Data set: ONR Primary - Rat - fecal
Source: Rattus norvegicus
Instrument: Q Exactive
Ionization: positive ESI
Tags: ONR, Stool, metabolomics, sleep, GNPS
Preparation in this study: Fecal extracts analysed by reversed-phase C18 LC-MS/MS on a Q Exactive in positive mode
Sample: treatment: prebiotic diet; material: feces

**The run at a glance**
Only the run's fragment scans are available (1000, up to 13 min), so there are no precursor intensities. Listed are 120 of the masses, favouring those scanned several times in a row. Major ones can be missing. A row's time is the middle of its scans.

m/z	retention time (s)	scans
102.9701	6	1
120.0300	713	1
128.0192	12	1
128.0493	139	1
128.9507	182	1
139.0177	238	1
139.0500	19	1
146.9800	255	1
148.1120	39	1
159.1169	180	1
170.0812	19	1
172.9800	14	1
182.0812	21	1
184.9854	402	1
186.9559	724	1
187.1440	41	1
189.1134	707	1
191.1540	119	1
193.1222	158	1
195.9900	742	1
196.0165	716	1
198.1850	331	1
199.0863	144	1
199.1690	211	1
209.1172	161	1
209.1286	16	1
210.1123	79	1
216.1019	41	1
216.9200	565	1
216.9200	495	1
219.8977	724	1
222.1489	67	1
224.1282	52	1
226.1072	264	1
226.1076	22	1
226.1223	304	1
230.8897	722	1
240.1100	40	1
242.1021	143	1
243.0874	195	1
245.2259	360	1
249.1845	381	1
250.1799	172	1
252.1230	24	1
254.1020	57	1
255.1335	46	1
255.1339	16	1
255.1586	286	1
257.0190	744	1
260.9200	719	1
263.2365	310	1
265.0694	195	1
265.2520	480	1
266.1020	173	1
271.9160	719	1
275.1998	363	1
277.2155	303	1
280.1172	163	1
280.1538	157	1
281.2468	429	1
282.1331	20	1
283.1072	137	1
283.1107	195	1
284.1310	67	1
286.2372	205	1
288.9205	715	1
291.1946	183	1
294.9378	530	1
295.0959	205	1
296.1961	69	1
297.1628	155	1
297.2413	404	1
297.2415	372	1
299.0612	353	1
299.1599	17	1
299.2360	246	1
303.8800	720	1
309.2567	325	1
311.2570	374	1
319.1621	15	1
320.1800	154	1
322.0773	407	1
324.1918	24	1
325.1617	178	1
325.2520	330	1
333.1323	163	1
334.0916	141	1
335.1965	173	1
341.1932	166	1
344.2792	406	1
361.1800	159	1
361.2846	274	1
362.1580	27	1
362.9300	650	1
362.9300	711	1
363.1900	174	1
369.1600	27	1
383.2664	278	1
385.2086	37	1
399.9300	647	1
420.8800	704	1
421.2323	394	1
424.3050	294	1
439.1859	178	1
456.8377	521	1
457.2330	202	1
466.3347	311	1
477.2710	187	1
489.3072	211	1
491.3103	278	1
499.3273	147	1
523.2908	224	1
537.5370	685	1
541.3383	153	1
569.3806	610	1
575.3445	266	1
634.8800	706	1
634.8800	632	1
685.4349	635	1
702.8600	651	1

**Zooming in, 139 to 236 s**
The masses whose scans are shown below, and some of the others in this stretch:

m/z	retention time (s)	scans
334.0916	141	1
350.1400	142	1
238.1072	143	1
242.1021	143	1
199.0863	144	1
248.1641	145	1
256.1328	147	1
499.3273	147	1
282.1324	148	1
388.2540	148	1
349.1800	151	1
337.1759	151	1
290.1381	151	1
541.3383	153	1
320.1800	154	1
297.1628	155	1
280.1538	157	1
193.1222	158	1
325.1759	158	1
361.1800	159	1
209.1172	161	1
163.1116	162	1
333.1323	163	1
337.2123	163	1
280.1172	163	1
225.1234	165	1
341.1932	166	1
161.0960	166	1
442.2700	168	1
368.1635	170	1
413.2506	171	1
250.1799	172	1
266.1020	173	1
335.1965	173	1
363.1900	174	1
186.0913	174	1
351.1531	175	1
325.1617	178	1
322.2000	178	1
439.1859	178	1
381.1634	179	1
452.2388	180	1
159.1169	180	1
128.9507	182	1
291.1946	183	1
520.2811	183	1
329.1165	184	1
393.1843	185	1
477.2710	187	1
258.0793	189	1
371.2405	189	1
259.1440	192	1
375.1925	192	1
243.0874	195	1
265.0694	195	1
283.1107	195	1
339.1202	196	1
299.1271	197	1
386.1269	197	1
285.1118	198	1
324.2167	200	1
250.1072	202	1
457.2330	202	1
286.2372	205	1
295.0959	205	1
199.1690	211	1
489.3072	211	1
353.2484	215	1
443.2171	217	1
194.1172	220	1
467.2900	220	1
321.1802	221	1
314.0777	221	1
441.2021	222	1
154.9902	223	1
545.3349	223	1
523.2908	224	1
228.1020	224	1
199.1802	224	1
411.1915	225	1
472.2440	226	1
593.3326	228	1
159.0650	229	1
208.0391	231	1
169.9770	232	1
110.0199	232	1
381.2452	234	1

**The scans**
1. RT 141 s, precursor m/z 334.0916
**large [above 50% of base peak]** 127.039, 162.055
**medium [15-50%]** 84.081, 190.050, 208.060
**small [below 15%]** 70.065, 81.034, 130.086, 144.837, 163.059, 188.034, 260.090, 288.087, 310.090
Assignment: Formula C16H15NO7 ([M+H]+), rings plus double bonds: 10. No structure assigned.
Fragment ions:
- m/z 84.081 C5H10N+
- m/z 127.039 C6H7O3+
- m/z 162.055 C9H8NO2+
- m/z 188.034 C10H6NO3+
- m/z 190.050 C10H8NO3+
- m/z 208.060 C10H10NO4+
- m/z 288.087 C15H14NO5+ (CH2O2 lost)

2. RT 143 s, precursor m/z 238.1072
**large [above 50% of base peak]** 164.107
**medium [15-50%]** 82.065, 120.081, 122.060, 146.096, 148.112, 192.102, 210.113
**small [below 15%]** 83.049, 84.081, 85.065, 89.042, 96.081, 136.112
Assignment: C12H16NO4+; most likely C12H15NO4 as [M+H]+. No structure assigned.
Fragment ions:
- m/z 82.065 C5H8N+
- m/z 83.049 C5H7O+
- m/z 84.081 C5H10N+
- m/z 85.065 C5H9O+
- m/z 96.081 C6H10N+
- m/z 120.081 C8H10N+
- m/z 122.060 C7H8NO+
- m/z 136.112 C9H14N+
- m/z 146.096 C10H12N+ (C2H4O4 lost)
- m/z 148.112 C10H14N+ (C2H2O4 lost)
- m/z 164.107 C10H14NO+ (C2H2O3 lost)
- m/z 192.102 C11H14NO2+ (CH2O2 lost)
- m/z 210.113 C11H16NO3+ (CO lost)

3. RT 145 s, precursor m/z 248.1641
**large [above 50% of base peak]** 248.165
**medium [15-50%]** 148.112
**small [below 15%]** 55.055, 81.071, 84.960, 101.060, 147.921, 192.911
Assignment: Ion formula C15H22NO2+; adduct and structure open.
Fragment ions:
- m/z 55.055 C4H7+
- m/z 81.071 C6H9+
- m/z 101.060 C5H9O2+
- m/z 148.112 C10H14N+
- m/z 248.165 C15H22NO2+ (precursor)

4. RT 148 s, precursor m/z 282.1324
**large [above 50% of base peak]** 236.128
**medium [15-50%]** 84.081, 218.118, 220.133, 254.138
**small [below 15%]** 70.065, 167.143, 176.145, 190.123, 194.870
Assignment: Ion formula probably C14H20NO5+.
Fragment ions:
- m/z 70.065 C4H8N+
- m/z 84.081 C5H10N+
- m/z 167.143 C11H19O+
- m/z 190.123 C12H16NO+ (C2H4O4 lost)
- m/z 218.118 C13H16NO2+ (CH2O2 + H2O lost)
- m/z 220.133 C13H18NO2+ (CH2O3 lost)
- m/z 236.128 C13H18NO3+ (CH2O2 lost)
- m/z 254.138 C13H20NO4+ (CO lost)

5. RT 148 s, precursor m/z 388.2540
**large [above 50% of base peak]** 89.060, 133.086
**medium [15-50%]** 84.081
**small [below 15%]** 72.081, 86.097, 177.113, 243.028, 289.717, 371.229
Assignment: Ion formula C16H38NO9+; adduct and structure open. Class: Organooxygen compounds.
Fragment ions:
- m/z 89.060 C4H9O2+
- m/z 133.086 C6H13O3+
- m/z 177.113 C8H17O4+
- m/z 371.229 C16H35O9+ (NH3 lost)

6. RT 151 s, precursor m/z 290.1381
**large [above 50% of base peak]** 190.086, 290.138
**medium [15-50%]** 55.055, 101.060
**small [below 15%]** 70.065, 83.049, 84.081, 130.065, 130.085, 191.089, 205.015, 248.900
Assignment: Ion formula C16H20NO4+; adduct and structure open.
Fragment ions:
- m/z 55.055 C4H7+
- m/z 83.049 C5H7O+
- m/z 84.081 C5H10N+
- m/z 101.060 C5H9O2+
- m/z 130.065 C9H8N+
- m/z 190.086 C11H12NO2+
- m/z 290.138 C16H20NO4+ (precursor)

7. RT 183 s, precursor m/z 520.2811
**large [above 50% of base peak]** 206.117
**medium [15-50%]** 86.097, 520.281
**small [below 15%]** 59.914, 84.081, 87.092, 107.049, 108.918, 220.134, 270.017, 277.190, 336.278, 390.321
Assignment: C22H42N5O7S+; most likely C22H41N5O7S as [M+H]+. No structure assigned. A better scan would help confirm this.
Fragment ions:
- m/z 84.081 C5H10N+
- m/z 86.097 C5H12N+
- m/z 87.092 C4H11N2+
- m/z 107.049 C7H7O+
- m/z 206.117 C12H16NO2+
- m/z 220.134 C13H18NO2+
- m/z 336.278 C15H38N5OS+
- m/z 520.281 C22H42N5O7S+ (precursor)

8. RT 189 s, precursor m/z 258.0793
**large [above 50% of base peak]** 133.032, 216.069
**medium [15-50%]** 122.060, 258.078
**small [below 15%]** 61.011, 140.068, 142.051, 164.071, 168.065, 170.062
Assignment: Neutral losses: C2H2O to 216.069. Ranked ion formulas (unconfirmed): C11H16NO4S+ 0.83. Top candidate: [M+H]+ of C11H15NO4S. Assuming C11H16NO4S+: assigned ions: 216.069 C9H14NO3S+, 168.065 C8H10NO3+, 164.071 C9H10NO2+, 142.051 C6H8NO3+, 133.032 C5H9O2S+, 122.060 C7H8NO+, 61.011 C2H5S+. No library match.

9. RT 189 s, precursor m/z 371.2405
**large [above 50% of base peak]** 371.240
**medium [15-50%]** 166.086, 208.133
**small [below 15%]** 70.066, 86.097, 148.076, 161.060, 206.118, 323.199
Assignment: By mass alone: 86.097 C5H12N+, 70.066 C4H8N+. Commonly read as 86.097 (leucine or isoleucine immonium), 70.066 (proline immonium), though other structures fit. No confident formula. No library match.

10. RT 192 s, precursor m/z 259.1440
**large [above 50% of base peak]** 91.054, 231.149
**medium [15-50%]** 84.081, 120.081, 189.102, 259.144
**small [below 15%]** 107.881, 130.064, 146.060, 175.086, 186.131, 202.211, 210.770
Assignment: Ion formula C15H19N2O2+; adduct and structure open. Class: Carboxylic acids and derivatives.
Fragment ions:
- m/z 84.081 C5H10N+
- m/z 91.054 C7H7+
- m/z 120.081 C8H10N+
- m/z 130.064 C9H8N+
- m/z 146.060 C9H8NO+
- m/z 189.102 C11H13N2O+ (C4H6O lost)
- m/z 231.149 C14H19N2O+ (CO lost)
- m/z 259.144 C15H19N2O2+ (precursor)
Chance of each structure for C15H18N2O2 [M+H]+:
- 3-benzyl-6-(2-methylpropylidene)piperazine-2,5-dione, CC(C)C=C1NC(=O)C(Cc2ccccc2)NC1=O, p=0.43
- O=C1NC(Cc2ccccc2)C(=O)N2CCCCC12, p=0.03
- none of these, p=0.54

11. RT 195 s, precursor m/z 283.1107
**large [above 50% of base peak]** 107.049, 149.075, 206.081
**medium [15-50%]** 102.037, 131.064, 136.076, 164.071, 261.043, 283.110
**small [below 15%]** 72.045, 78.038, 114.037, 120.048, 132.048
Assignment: C13H19N2O3S+; most likely C13H18N2O3S as [M+H]+. No structure assigned.
Fragment ions:
- m/z 72.045 C3H6NO+
- m/z 78.038 C2H8NS+
- m/z 102.037 C4H8NS+
- m/z 107.049 C7H7O+
- m/z 114.037 C5H8NS+
- m/z 120.048 C4H10NOS+
- m/z 131.064 C5H11N2S+
- m/z 132.048 C5H10NOS+
- m/z 136.076 C8H10NO+
- m/z 149.075 C5H13N2OS+
- m/z 164.071 C9H10NO2+
- m/z 206.081 C11H12NO3+ (C2H7NS lost)
- m/z 283.110 C13H19N2O3S+ (precursor)
Chance of each structure for C13H18N2O3S [M+H]+:
- O=C(CCN=C(O)Cc1ccc(O)cc1)NCCS (in silico), p=0.12
- none of these, p=0.88

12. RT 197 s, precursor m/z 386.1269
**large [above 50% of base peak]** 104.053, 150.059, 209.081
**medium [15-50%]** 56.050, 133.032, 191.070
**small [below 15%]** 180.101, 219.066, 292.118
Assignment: C17H24NO7S+; most likely C17H23NO7S as [M+H]+. No structure assigned. Class: Carboxylic acids and derivatives.
Fragment ions:
- m/z 56.050 C3H6N+
- m/z 104.053 C4H10NS+
- m/z 133.032 C5H9O2S+
- m/z 150.059 C5H12NO2S+
- m/z 191.070 C11H11O3+
- m/z 209.081 C11H13O4+
- m/z 219.066 C12H11O4+
- m/z 292.118 C15H18NO5+ (C2H6O2S lost)

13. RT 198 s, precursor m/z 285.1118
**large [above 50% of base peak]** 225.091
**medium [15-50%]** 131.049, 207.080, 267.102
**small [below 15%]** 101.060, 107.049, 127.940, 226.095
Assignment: C17H17O4+; most likely C17H16O4 as [M+H]+. No structure assigned.
Fragment ions:
- m/z 107.049 C7H7O+
- m/z 131.049 C9H7O+
- m/z 207.080 C15H11O+ (C2H6O3 lost)
- m/z 225.091 C15H13O2+ (C2H4O2 lost)
- m/z 267.102 C17H15O3+ (H2O lost)

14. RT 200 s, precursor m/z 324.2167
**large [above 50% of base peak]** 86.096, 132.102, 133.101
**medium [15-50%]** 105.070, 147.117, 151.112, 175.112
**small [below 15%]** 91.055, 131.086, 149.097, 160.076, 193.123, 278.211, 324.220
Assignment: Level 3: C18H29NO4 | [M+H]+ | JA-L-Ile or isomer | C(=O)(O)C(NC(=O)CC1CCC(=O)C1CC=CCC)C(C)CC. Class: Organic acids and derivatives / Carboxylic acids and derivatives.
Fragment ions:
- m/z 86.096 C5H12N+
- m/z 91.055 C7H7+
- m/z 105.070 C8H9+
- m/z 131.086 C10H11+
- m/z 132.102 C6H14NO2+
- m/z 133.101 C10H13+
- m/z 147.117 C11H15+
- m/z 149.097 C10H13O+
- m/z 151.112 C10H15O+
- m/z 175.112 C12H15O+
- m/z 193.123 C12H17O2+
- m/z 278.211 C17H28NO2+ (CH2O2 lost)
- m/z 324.220 C18H30NO4+ (precursor)

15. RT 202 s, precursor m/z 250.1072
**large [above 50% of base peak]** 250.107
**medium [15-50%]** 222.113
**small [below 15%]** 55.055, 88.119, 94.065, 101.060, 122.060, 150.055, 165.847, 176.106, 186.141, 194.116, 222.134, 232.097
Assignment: Ion formula C13H16NO4+; adduct and structure open.
Fragment ions:
- m/z 55.055 C4H7+
- m/z 94.065 C6H8N+
- m/z 101.060 C5H9O2+
- m/z 122.060 C7H8NO+
- m/z 150.055 C8H8NO2+
- m/z 222.113 C12H16NO3+ (CO lost)
- m/z 232.097 C13H14NO3+ (H2O lost)
- m/z 250.107 C13H16NO4+ (precursor)

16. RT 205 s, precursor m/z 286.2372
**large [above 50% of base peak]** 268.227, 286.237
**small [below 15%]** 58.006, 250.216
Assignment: C16H32NO3+; most likely C16H31NO3 as [M+H]+. No structure assigned.
Fragment ions:
- m/z 250.216 C16H28NO+ (2 H2O lost)
- m/z 268.227 C16H30NO2+ (H2O lost)
- m/z 286.237 C16H32NO3+ (precursor)
Chance of each structure for C16H31NO3 [M+H]+:
- CC(C)NCC(O)CC1(O)CC2CC(OC2(C)C)C1C, p=0.10
- none of these, p=0.90

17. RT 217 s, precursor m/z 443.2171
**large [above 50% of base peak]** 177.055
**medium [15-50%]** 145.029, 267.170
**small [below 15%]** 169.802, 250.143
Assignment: Ion formula C24H31N2O6+; adduct and structure open. Class: Cinnamic acids and derivatives.
Fragment ions:
- m/z 145.029 C9H5O2+
- m/z 177.055 C10H9O3+
- m/z 250.143 C14H20NO3+
- m/z 267.170 C14H23N2O3+

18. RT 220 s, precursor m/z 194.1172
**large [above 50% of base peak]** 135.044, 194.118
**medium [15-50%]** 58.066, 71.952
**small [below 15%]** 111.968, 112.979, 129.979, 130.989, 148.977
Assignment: C11H16NO2+; most likely C11H16NO2 as [M]+. No structure assigned.
Fragment ions:
- m/z 58.066 C3H8N+
- m/z 135.044 C8H7O2+ (C3H9N lost)
- m/z 194.118 C11H16NO2+ (precursor)
Chance of each structure for C11H16NO2 [M]+:
- (4-carboxyphenyl)methyl-trimethylazanium, C[N+](C)(C)Cc1ccc(C(=O)O)cc1, p=0.48
- (3-carboxyphenyl)methyl-trimethylazanium, C[N+](C)(C)Cc1cccc(C(=O)O)c1, p=0.03
- none of these, p=0.49

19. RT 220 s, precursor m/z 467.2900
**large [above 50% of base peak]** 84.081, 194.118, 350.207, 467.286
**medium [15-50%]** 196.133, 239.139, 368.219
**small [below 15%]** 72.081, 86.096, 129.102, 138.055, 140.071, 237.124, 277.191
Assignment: By mass alone: 138.055 C7H8NO2+, 86.096 C5H12N+, 84.081 C5H10N+. Commonly read as 84.081 (lysine or pipecolate immonium), though other structures fit. No confident formula. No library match.

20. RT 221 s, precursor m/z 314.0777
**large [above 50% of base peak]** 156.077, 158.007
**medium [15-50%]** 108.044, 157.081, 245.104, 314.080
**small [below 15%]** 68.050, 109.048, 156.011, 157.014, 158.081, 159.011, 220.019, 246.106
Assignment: By mass alone: 158.081 C7H12NO3+, 68.050 C4H6N+. No confident formula. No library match.

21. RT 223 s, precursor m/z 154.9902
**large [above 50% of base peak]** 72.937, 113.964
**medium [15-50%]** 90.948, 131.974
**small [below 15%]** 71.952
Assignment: Reads as inorganic or metal-containing ion.

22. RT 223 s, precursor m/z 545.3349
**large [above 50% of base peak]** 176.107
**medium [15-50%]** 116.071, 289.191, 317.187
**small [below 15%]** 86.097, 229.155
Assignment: C29H45N4O6+; most likely C29H44N4O6 as [M+H]+. No structure assigned.
Fragment ions:
- m/z 86.097 C5H12N+
- m/z 116.071 C5H10NO2+
- m/z 176.107 C11H14NO+
- m/z 229.155 C11H21N2O3+
- m/z 289.191 C17H25N2O2+
- m/z 317.187 C18H25N2O3+

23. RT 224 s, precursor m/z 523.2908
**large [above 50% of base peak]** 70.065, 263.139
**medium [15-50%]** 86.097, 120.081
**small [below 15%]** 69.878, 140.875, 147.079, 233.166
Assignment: Ion formula C29H39N4O5+; adduct and structure open.
Fragment ions:
- m/z 70.065 C4H8N+
- m/z 86.097 C5H12N+
- m/z 120.081 C8H10N+
- m/z 233.166 C14H21N2O+
- m/z 263.139 C14H19N2O3+

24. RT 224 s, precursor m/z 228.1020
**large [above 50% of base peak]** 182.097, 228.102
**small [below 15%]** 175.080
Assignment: C14H14NO2+; most likely C14H13NO2 as [M+H]+. No structure assigned. A better scan would help confirm this.
Fragment ions:
- m/z 182.097 C13H12N+ (CH2O2 lost)
- m/z 228.102 C14H14NO2+ (precursor)

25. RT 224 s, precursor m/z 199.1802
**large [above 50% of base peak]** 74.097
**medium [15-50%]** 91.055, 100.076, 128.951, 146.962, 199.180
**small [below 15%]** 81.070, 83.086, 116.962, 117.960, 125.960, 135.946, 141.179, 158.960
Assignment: C11H23N2O+; most likely C11H22N2O as [M+H]+. No structure assigned. Class: Organic carbonic acids and derivatives. A better scan would help confirm this.
Fragment ions:
- m/z 74.097 C4H12N+
- m/z 81.070 C6H9+
- m/z 83.086 C6H11+
- m/z 91.055 C7H7+
- m/z 100.076 C5H10NO+ (C6H13N lost)
- m/z 199.180 C11H23N2O+ (precursor)
Chance of each structure for C11H22N2O [M+H]+:
- 3-cyclohexyl-1,1-diethylurea, CCN(CC)C(=O)NC1CCCCC1, p=0.24
- none of these, p=0.76

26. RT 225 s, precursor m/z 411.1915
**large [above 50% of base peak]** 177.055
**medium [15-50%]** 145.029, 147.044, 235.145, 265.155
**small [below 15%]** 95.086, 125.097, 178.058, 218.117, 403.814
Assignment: Likely COc1cc(C=CC(=O)NCCCCNC(=O)C=Cc2ccc(O)cc2)ccc1O (C23H26N2O5, [M+H]+). Class: Cinnamic acids and derivatives.
Fragment ions:
- m/z 125.097 C8H13O+
- m/z 145.029 C9H5O2+
- m/z 147.044 C9H7O2+ coumaroyl acylium
- m/z 177.055 C10H9O3+ feruloyl acylium
- m/z 218.117 C13H16NO2+ (piece *CCCCNC(=O)C=Cc1ccc(O)cc1)
- m/z 235.145 C13H19N2O2+ (piece *NCCCCNC(=O)C=Cc1ccc(O)cc1)
- m/z 265.155 C14H21N2O3+
Chance of each structure for C23H26N2O5 [M+H]+:
- COc1cc(C=CC(=O)NCCCCNC(=O)C=Cc2ccc(O)cc2)ccc1O, p=0.71
- Coumaroyl feruloylputrescine, COc1cc(C=CC(=O)N(CCCCN)C(=O)C=Cc2ccc(O)cc2)ccc1O, p=0.04
- none of these, p=0.25

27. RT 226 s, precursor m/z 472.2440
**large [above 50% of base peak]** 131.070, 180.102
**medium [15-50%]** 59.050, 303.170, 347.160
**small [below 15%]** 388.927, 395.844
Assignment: Ion formula probably C25H34N3O6+. A better scan would help confirm this.
Fragment ions:
- m/z 59.050 C3H7O+
- m/z 131.070 C6H11O3+
- m/z 180.102 C10H14NO2+
- m/z 303.170 C17H23N2O3+
- m/z 347.160 C18H23N2O5+

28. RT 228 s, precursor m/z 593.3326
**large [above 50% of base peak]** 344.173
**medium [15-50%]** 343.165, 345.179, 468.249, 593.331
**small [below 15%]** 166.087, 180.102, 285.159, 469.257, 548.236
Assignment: C33H45N4O6+; most likely C33H44N4O6 as [M+H]+. No structure assigned. Class: Tetrapyrroles and derivatives.
Fragment ions:
- m/z 166.087 C9H12NO2+
- m/z 180.102 C10H14NO2+
- m/z 343.165 C19H23N2O4+
- m/z 344.173 C19H24N2O4+•
- m/z 345.179 C19H25N2O4+
- m/z 468.249 C26H34N3O5+
- m/z 593.331 C33H45N4O6+ (precursor)
Chance of each structure for C33H44N4O6 [M+H]+:
- CCC1=C(C)C(Cc2[nH]c(C=C3N=C(CC4NC(=O)C(C)C4CC)C(C)=C3CCC(=O)O)c(CCC(=O)O)c2C)NC1=O (in silico), p=0.16
- none of these, p=0.84

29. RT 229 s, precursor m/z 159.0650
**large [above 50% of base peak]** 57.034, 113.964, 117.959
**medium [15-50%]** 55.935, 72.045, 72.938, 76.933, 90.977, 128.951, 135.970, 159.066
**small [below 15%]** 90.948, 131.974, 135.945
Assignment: Ion formula probably C7H11O4+. A better scan would help confirm this.

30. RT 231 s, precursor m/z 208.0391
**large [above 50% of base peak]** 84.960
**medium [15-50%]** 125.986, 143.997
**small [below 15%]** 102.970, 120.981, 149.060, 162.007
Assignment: Likely calcium adduct ion: CaC7H10N3O2+.

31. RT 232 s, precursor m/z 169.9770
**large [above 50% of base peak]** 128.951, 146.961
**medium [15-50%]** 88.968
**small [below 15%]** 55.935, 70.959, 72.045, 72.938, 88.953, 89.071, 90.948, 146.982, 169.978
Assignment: Reads as inorganic or metal-containing ion.

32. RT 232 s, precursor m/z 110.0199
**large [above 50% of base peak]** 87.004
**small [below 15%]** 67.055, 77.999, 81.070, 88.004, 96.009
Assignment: Reads as inorganic or metal-containing ion. A better scan would help confirm this.

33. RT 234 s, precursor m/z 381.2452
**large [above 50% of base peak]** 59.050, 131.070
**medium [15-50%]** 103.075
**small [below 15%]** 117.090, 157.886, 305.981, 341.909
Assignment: C18H37O8+; most likely C18H36O8 as [M+H]+. No structure assigned. Class: Organooxygen compounds.
Fragment ions:
- m/z 59.050 C3H7O+
- m/z 103.075 C5H11O2+
- m/z 117.090 C6H13O2+
- m/z 131.070 C6H11O3+
Chance of each structure for C18H36O8 [M+H]+:
- CC(O)COC(C)COC(C)COC(C)COC(C)COC(C)C(=O)O (in silico), p=0.18
- CC(O)COC(C)COC(C)COC(C)C(=O)OC(C)COC(C)CO, p=0.05
- CC(O)COC(C)COC(C)COC(C)COC(C)COCCC(=O)O, p=0.03
- none of these, p=0.74

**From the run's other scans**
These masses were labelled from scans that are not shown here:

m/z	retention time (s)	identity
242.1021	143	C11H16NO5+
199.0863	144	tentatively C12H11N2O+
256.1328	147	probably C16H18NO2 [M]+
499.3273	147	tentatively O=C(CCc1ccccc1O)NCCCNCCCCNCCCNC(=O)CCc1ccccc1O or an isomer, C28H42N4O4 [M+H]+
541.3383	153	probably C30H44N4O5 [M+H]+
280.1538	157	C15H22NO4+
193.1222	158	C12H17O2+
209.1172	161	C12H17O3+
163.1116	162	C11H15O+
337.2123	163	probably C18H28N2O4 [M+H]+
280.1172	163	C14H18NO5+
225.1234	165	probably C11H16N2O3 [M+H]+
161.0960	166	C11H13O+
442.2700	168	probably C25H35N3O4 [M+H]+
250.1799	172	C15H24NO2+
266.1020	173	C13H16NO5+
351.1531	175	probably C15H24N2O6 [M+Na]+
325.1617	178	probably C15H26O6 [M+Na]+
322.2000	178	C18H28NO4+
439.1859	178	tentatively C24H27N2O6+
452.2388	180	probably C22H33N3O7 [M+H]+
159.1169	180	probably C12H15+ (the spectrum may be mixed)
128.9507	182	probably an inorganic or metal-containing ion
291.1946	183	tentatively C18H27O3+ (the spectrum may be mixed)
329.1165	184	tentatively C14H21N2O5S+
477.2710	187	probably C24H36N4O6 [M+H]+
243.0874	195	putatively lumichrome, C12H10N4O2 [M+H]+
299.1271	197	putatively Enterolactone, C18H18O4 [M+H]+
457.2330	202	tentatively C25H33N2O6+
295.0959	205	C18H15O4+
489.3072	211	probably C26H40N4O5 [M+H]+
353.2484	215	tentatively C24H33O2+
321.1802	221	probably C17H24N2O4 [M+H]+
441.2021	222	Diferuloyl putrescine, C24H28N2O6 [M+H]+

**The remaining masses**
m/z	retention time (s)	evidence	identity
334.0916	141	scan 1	probably C16H15NO7 [M+H]+
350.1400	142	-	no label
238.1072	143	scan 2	probably C12H15NO4 [M+H]+
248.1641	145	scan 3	C15H22NO2+
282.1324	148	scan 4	tentatively C14H20NO5+
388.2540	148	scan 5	C16H38NO9+
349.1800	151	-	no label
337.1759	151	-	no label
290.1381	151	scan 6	C16H20NO4+
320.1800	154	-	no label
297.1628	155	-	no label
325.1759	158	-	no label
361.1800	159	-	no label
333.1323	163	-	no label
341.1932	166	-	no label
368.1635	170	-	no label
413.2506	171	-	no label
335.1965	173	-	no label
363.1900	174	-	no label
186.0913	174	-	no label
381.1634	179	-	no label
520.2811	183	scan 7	probably C22H41N5O7S [M+H]+
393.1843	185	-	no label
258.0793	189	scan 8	no label
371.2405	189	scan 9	no label
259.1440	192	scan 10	C15H19N2O2+
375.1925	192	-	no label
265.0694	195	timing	probably [M+Na]+ of the molecule that gives 243.0874 (putatively lumichrome)
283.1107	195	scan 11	probably C13H18N2O3S [M+H]+
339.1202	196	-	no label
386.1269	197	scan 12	probably C17H23NO7S [M+H]+
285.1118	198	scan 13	probably C17H16O4 [M+H]+
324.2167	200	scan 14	tentatively JA-L-Ile or an isomer, C18H29NO4 [M+H]+
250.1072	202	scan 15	C13H16NO4+
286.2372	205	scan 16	probably C16H31NO3 [M+H]+
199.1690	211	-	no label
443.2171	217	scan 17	C24H31N2O6+
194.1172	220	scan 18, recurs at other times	probably C11H16NO2 [M]+ (perhaps background, or a peak's tail)
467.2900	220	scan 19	no label
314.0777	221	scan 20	no label
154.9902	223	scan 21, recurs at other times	probably an inorganic or metal-containing ion (perhaps background, or a peak's tail)
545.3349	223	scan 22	probably C29H44N4O6 [M+H]+
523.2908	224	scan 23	C29H39N4O5+
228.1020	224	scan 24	probably C14H13NO2 [M+H]+
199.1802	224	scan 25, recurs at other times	probably C11H22N2O [M+H]+ (perhaps background, or a peak's tail)
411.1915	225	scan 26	likely COc1cc(C=CC(=O)NCCCCNC(=O)C=Cc2ccc(O)cc2)ccc1O, C23H26N2O5 [M+H]+
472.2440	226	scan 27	tentatively C25H34N3O6+
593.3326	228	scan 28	probably C33H44N4O6 [M+H]+
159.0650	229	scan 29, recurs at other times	tentatively C7H11O4+ (perhaps background, or a peak's tail)
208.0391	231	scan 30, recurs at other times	probably a calcium adduct ion (perhaps background, or a peak's tail)
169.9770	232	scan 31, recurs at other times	probably an inorganic or metal-containing ion (perhaps background, or a peak's tail)
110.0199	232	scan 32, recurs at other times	probably an inorganic or metal-containing ion (perhaps background, or a peak's tail)
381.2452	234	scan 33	probably C18H36O8 [M+H]+

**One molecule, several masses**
- At 195 s, 2 masses probably come from one molecule, putatively lumichrome (C12H10N4O2): 243.0874 [M+H]+ and 265.0694 [M+Na]+.